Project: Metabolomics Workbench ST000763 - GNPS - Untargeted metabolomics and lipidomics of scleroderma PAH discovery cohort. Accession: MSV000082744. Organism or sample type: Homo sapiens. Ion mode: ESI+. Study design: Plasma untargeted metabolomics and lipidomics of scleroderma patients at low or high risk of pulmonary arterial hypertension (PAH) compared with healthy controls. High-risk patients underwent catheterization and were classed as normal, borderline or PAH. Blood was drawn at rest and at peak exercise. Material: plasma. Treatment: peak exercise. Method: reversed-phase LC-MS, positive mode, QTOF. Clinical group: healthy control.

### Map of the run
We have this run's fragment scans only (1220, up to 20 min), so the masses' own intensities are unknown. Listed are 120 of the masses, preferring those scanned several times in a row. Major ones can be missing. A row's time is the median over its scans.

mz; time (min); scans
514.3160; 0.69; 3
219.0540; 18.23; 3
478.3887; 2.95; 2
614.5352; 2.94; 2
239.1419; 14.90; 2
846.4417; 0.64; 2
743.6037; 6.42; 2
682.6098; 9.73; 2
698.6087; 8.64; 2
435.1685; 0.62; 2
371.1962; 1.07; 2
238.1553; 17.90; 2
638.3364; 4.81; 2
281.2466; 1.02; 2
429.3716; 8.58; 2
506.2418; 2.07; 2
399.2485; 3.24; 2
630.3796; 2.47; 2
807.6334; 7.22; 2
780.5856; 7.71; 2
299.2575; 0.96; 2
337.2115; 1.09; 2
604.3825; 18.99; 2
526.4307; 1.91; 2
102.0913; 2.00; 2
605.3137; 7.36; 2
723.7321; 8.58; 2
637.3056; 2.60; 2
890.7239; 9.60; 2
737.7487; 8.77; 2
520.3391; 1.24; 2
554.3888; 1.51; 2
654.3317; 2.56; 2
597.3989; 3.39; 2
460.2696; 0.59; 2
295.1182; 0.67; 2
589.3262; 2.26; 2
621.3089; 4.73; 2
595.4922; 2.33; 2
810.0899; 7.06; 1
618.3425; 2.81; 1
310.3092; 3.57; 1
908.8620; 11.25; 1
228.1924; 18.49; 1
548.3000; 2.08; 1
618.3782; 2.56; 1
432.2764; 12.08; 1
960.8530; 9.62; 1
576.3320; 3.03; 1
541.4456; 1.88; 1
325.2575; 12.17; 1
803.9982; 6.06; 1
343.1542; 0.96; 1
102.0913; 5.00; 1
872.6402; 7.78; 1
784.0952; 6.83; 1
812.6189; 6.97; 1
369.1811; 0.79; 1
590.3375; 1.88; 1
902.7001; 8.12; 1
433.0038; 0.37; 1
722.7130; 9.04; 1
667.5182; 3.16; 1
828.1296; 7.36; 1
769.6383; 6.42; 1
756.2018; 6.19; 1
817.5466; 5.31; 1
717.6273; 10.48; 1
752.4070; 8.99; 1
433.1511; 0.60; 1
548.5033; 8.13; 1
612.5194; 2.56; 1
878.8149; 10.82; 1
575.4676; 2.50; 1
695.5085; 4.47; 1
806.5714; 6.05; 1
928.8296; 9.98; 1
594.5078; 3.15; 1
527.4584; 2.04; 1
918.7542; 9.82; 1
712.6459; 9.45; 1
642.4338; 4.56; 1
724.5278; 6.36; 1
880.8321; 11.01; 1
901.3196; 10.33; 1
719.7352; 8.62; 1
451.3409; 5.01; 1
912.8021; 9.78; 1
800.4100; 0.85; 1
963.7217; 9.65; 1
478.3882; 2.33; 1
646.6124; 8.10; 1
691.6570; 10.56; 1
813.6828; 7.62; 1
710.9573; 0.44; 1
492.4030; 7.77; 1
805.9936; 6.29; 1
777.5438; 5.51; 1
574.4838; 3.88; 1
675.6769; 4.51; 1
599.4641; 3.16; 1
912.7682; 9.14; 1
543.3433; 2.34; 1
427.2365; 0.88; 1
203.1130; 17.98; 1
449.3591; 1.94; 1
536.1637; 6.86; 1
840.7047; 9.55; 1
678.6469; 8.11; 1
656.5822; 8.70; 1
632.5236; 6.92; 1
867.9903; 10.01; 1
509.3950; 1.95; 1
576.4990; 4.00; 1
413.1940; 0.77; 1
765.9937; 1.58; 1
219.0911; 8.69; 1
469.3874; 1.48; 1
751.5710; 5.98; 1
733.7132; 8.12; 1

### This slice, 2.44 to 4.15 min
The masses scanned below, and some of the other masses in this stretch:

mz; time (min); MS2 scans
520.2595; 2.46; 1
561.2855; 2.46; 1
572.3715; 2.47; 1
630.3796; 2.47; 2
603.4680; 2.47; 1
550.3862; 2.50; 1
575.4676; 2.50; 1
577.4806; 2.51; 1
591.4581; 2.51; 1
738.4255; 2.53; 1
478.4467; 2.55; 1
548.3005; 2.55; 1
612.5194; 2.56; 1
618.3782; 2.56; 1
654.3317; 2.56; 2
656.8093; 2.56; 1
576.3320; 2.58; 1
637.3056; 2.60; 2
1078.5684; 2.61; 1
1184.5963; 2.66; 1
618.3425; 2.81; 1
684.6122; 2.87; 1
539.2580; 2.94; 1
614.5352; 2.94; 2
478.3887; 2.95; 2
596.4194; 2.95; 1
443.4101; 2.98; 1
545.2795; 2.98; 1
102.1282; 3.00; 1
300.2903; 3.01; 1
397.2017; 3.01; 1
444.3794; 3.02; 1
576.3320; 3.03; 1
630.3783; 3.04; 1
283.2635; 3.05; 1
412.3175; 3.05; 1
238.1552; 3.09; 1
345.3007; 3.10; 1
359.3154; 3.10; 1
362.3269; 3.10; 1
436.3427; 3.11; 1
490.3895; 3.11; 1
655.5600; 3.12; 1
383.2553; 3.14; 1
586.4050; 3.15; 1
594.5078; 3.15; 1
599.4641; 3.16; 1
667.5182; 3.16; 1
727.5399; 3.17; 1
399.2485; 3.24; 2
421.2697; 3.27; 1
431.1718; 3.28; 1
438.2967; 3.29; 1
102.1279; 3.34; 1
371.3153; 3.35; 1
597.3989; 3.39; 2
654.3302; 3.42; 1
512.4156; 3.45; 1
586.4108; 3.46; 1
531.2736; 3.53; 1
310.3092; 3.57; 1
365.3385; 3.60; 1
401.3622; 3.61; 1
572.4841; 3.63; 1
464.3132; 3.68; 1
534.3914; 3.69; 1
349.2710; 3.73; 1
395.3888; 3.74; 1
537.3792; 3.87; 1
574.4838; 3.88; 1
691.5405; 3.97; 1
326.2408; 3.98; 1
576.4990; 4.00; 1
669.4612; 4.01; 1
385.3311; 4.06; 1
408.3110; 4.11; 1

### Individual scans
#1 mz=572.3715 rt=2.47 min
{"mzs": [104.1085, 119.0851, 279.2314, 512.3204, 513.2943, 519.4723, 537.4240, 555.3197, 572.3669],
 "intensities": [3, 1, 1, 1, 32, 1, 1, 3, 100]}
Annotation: Best ion formula, uncertain: C28H56NNaO7P+. This scan alone may not settle the call.
Peaks: 572.3669 precursor | 513.2943 C25H47NaO7P+ (loss of C3H9N)

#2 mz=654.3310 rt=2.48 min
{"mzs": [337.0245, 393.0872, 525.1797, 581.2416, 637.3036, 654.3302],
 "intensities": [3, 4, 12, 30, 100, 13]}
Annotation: [M+NH4]+ of C33H50O8P2; best candidate, uncertain: CC(C)(C)c1ccc(OP2(=O)OCC3(CO2)COP(=O)(Oc2ccc(C(C)(C)C)cc2C(C)(C)C)OC3)c(C(C)(C)C)c1.
Peaks: 654.3302 precursor | 637.3036 C33H51O8P2+ (loss of NH3) | 581.2416 C29H43O8P2+ (loss of C4H11N) | 525.1797 C25H35O8P2+ (loss of C8H19N) | 393.0872 C15H23O8P2+
Candidates for C33H50O8P2 [M+NH4]+, with the chance of each: 63% CC(C)(C)c1ccc(OP2(=O)OCC3(CO2)COP(=O)(Oc2ccc(C(C)(C)C)cc2C(C)(C)C)OC3)c(C(C)(C)C)c1 | 37% something else

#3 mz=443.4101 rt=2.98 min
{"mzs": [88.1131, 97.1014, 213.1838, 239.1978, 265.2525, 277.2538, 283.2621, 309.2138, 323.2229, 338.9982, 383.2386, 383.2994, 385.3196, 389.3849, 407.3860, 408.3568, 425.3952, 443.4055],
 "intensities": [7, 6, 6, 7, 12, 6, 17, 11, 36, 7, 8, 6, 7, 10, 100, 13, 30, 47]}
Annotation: Best ion formula, uncertain: C27H55O4+. This scan alone may not settle the call.

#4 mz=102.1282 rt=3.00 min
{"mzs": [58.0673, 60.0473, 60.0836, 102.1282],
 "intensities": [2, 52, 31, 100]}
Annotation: Best ion formula, uncertain: C6H16N+.

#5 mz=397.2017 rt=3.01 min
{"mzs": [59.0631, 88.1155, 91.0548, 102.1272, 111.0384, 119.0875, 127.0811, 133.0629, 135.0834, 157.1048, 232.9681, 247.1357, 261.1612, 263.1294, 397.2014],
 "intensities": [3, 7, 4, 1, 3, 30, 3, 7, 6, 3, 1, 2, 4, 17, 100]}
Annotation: Best ion formula, uncertain: C24H29O5+. This scan alone may not settle the call.

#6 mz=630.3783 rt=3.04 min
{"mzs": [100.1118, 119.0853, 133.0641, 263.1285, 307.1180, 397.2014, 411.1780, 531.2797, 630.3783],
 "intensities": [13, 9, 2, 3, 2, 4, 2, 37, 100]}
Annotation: Fragments with one fitting formula: 119.0853 C9H11+, 100.1118 C6H14N+.

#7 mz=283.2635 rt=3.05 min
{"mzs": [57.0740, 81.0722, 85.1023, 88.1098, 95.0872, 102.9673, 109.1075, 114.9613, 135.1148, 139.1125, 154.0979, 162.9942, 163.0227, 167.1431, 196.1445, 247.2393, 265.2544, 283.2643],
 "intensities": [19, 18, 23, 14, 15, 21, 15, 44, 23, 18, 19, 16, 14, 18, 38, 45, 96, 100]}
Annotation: Ion formula C18H35O2+; adduct and structure open. May be an in-source fragment.

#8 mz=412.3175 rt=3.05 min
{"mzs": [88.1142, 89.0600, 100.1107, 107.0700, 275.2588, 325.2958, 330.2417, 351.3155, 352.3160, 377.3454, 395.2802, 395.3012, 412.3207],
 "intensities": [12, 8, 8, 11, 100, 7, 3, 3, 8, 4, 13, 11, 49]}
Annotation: Candidate ion formulas, none certain: C22H42N3O4+ 0.11. Fragments with one fitting formula: 107.0700 C4H11O3+, 89.0600 C4H9O2+.

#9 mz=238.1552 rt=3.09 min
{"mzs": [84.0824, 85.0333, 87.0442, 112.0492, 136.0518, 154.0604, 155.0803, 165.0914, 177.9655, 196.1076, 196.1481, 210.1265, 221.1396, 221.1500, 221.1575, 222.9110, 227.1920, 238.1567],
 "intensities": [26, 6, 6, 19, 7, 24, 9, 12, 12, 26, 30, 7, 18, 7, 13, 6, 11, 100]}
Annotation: Best ion formula, uncertain: C12H20N3O2+. This scan alone may not settle the call.

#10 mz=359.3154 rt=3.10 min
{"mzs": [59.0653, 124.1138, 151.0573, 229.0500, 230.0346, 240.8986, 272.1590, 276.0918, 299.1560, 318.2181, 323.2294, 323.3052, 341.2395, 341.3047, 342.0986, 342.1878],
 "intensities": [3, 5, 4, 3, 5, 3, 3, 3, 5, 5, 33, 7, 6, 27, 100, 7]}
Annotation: Best ion formula, uncertain: C21H43O4+.

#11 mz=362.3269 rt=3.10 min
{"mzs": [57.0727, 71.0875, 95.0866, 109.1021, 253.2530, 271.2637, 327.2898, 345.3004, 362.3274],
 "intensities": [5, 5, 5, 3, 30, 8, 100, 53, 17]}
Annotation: Probably MG 17:0, C20H40O4, as [M+NH4]+.
Peaks: 362.3274 precursor | 345.3004 C20H41O4+ (loss of NH3) | 327.2898 C20H39O3+ (loss of H2O + NH3) | 271.2637 C17H35O2+ (loss of C3H9NO2) | 253.2530 C17H33O+ | 95.0866 C7H11+

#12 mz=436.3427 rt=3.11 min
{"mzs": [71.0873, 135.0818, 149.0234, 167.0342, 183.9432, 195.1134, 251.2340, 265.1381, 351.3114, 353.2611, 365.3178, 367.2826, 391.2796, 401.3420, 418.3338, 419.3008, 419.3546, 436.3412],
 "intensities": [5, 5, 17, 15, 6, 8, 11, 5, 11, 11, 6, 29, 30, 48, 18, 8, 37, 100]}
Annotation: Best ion formula, uncertain: C26H46NO4+.

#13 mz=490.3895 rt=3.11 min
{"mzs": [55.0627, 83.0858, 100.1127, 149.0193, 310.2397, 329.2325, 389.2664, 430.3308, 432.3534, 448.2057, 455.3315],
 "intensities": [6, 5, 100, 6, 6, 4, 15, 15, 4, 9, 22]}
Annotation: Candidate ion formulas, none certain: C30H52NO4+ 0.63. Top candidate: [M+H]+ of C30H51NO4. Assuming C30H52NO4+: assigned product ions: 430.3308 C27H44NO3+, 310.2397 C18H32NO3+, 100.1127 C6H14N+, 83.0858 C6H11+.

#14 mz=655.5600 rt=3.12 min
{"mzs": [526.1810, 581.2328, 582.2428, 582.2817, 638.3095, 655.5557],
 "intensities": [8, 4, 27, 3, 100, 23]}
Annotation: Best ion formula, uncertain: C38H75N2O6+. Another ion of the same compound would help confirm this. Some main peaks are unassigned, so the spectrum may be mixed.

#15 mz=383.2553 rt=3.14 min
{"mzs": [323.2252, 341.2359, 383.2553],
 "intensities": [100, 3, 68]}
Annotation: Comes out with scan 11, and the two masses fit one molecule, C20H40O4, as [M+NH4]+ there and [M+K]+ here. So this ion is probably C20H40KO4+.

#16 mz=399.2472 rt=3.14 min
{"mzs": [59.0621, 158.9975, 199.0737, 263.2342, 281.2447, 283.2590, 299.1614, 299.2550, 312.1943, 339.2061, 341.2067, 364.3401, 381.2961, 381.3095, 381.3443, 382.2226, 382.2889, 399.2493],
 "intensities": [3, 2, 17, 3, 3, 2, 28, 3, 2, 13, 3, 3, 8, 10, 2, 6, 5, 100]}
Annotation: Neutral losses: NH3 to 382.2226.

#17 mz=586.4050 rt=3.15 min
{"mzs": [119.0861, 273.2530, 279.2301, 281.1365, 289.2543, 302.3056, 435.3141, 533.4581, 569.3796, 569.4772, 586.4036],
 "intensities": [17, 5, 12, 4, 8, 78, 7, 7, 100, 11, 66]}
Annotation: Candidate ion formulas, none certain: C30H56N3O8+ 0.51. Top candidate: [M+NH4]+ of C30H52N2O8. Assuming C30H56N3O8+: assigned product ions: 569.3796 C30H53N2O8+, 302.3056 C18H40NO2+, 289.2543 C20H33O+, 273.2530 C15H33N2O2+, 119.0861 C9H11+. Neutral losses: NH3 to 569.3796.

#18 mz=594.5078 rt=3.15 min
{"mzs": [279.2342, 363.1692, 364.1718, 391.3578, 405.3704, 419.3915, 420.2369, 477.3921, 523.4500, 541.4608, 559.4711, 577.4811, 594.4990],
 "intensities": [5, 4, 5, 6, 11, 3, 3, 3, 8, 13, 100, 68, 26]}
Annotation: Likely formula C36H64O5 ([M+NH4]+, ion C36H68NO5+).
Peaks: 577.4811 C36H65O5+ (loss of NH3) | 559.4711 C36H63O4+ (loss of H2O + NH3) | 541.4608 C36H61O3+ (loss of 2 H2O + NH3) | 523.4500 C36H59O2+ | 391.3578 C26H47O2+

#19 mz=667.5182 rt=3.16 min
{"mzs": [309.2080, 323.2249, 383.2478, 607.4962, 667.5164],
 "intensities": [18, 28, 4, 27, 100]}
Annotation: Candidate ion formulas, none certain: C36H77O6P2+ 0.22. Neutral losses: C2H4O2 to 607.4962.

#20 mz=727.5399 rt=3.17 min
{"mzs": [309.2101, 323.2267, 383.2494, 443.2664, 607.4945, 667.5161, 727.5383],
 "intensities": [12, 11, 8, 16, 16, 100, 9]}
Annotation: Candidate ion formulas, none certain: C40H76N2O7P+ 0.09.

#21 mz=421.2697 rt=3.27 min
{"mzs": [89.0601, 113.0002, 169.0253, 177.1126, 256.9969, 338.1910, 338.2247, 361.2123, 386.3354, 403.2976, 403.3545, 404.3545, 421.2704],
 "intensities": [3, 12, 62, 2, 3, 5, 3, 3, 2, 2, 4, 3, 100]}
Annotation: Candidate ion formulas, none certain: C23H37N2O5+ 0.10.

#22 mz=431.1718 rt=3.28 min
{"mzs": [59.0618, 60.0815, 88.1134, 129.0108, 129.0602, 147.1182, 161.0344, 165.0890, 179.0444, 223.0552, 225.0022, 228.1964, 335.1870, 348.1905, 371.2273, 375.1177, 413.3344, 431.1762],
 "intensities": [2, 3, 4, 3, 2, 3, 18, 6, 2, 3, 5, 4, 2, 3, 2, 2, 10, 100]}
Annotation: Fragments with one fitting formula: 60.0815 C3H10N+.

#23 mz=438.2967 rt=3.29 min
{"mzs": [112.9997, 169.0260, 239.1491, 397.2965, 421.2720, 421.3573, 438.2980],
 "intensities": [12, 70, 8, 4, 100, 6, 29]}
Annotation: Candidate ion formulas, none certain: C21H45NO6P+ 0.89; C26H41NNaO3+ 0.11. Assuming C21H45NO6P+: assigned product ions: 421.2720 C21H42O6P+, 169.0260 C4H10O5P+, 112.9997 CH6O4P+. Neutral losses: NH3 to 421.2720.

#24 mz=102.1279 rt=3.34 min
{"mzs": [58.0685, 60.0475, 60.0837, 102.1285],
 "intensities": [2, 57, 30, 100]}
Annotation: Best ion formula, uncertain: C6H16N+.

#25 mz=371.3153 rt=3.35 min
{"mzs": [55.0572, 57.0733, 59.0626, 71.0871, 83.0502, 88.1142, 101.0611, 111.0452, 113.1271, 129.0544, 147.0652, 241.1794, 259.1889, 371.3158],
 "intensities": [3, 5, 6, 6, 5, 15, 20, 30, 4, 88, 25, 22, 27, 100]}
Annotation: Ion formula C22H43O4+; adduct and structure open. Class: Fatty Acyls. This scan alone may not settle the call.
Peaks: 371.3158 precursor | 241.1794 C14H25O3+ (loss of C8H18O) | 147.0652 C6H11O4+ | 129.0544 C6H9O3+ | 111.0452 C6H7O2+ | 83.0502 C5H7O+

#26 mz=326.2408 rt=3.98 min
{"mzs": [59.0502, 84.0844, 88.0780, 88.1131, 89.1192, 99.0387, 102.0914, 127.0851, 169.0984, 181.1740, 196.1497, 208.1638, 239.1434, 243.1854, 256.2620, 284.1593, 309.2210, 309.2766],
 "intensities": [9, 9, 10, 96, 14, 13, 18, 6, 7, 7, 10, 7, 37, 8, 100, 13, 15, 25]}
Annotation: Fragments with one fitting formula: 88.1131 C5H14N+, 59.0502 C3H7O+.

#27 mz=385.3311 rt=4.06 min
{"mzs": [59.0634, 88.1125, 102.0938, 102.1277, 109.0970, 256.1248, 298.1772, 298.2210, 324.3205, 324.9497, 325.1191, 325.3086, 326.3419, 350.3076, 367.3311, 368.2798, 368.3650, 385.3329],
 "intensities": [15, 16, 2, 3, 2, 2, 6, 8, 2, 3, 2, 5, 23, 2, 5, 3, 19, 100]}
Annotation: Fragments with one fitting formula: 102.1277 C6H16N+, 88.1125 C5H14N+.

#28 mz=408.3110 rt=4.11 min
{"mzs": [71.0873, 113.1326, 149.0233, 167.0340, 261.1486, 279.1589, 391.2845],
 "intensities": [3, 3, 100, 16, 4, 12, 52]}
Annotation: Likely formula C24H38O4 ([M+NH4]+, ion C24H42NO4+). Class: Benzene and substituted derivatives.
Peaks: 391.2845 C24H39O4+ (loss of NH3) | 279.1589 C16H23O4+ (loss of C8H19N) | 167.0340 C8H7O4+ | 149.0233 C8H5O3+

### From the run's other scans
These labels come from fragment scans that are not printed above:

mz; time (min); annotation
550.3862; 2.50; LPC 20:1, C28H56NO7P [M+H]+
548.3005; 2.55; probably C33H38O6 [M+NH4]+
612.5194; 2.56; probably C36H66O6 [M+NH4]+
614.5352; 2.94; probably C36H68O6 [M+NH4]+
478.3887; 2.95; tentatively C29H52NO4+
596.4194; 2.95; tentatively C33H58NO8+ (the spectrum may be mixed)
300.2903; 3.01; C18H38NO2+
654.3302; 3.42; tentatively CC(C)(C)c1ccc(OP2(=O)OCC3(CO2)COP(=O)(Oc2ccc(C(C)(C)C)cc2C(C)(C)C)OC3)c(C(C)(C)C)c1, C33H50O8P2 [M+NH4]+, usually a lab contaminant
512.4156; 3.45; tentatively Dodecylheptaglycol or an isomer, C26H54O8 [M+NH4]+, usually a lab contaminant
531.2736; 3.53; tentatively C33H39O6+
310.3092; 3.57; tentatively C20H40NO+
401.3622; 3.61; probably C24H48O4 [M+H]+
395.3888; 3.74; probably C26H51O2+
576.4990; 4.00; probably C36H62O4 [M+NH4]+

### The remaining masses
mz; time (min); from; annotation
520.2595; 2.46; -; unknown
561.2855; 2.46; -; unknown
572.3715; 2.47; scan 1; tentatively C28H56NNaO7P+
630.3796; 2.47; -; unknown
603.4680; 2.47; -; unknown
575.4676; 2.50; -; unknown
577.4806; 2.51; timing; probably [M+H-H2O]+ of the molecule that gives 612.5194 (C36H66O6)
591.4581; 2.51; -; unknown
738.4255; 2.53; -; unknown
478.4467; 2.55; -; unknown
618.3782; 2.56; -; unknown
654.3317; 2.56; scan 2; tentatively CC(C)(C)c1ccc(OP2(=O)OCC3(CO2)COP(=O)(Oc2ccc(C(C)(C)C)cc2C(C)(C)C)OC3)c(C(C)(C)C)c1, C33H50O8P2 [M+NH4]+, usually a lab contaminant
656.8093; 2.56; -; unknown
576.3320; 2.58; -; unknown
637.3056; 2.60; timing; probably [M+H]+ of the molecule that gives 654.3317 (C33H50O8P2), usually a lab contaminant
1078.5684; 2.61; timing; probably [2M+NH4]+ of the molecule that gives 548.3005 (C33H38O6)
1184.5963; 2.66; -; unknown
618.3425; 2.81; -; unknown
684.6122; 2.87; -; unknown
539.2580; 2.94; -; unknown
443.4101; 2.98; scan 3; tentatively C27H55O4+
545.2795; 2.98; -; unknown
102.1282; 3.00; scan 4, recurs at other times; tentatively C6H16N+ (perhaps background, or a peak's tail)
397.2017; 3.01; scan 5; tentatively C24H29O5+
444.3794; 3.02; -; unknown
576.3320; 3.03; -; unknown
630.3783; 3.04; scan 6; unknown
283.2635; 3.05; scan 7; probably C18H35O2+
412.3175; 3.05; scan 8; unknown
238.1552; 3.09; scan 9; tentatively C12H20N3O2+
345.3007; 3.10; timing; probably [M+H]+ of the molecule that gives 362.3269 (likely MG 17:0)
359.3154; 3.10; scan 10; tentatively C21H43O4+
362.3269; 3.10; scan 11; likely MG 17:0, C20H40O4 [M+NH4]+
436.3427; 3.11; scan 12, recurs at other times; tentatively C26H46NO4+ (perhaps background, or a peak's tail)
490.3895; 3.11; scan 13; unknown
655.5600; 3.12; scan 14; tentatively C38H75N2O6+ (the spectrum may be mixed)
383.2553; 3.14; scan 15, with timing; probably [M+K]+ of the molecule that gives 362.3269 (likely MG 17:0)
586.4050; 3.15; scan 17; unknown
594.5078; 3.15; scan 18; probably C36H64O5 [M+NH4]+
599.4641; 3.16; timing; probably [M+Na]+ of the molecule that gives 594.5078 (C36H64O5)
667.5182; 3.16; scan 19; unknown
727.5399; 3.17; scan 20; unknown
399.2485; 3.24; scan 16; unknown
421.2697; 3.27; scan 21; unknown
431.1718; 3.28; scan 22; unknown
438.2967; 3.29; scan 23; unknown
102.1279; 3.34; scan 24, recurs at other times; tentatively C6H16N+ (perhaps background, or a peak's tail)
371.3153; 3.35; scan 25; probably C22H43O4+
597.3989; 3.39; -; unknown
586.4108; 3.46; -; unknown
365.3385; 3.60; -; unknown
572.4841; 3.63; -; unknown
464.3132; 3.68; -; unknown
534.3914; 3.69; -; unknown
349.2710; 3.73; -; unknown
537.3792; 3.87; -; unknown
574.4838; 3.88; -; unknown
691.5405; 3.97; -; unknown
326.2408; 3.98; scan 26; unknown
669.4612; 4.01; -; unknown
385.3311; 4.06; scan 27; unknown
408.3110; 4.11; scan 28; probably C24H38O4 [M+NH4]+

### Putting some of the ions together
- At 2.55 min, 2 masses probably come from one molecule, C33H38O6: 548.3005 [M+NH4]+ and 1078.5684 [2M+NH4]+.
- At 2.56 min, 2 masses probably come from one molecule, C36H66O6: 612.5194 [M+NH4]+ and 577.4806 [M+H-H2O]+.
- At 2.56 min, 2 masses probably come from one molecule, tentatively CC(C)(C)c1ccc(OP2(=O)OCC3(CO2)COP(=O)(Oc2ccc(C(C)(C)C)cc2C(C)(C)C)OC3)c(C(C)(C)C)c1 (C33H50O8P2), usually a lab contaminant: 654.3317 [M+NH4]+ and 637.3056 [M+H]+.
- At 3.10 min, 3 masses probably come from one molecule, likely MG 17:0 (C20H40O4): 362.3269 [M+NH4]+, 345.3007 [M+H]+ and 383.2553 [M+K]+.
- At 3.15 min, 2 masses probably come from one molecule, C36H64O5: 594.5078 [M+NH4]+ and 599.4641 [M+Na]+.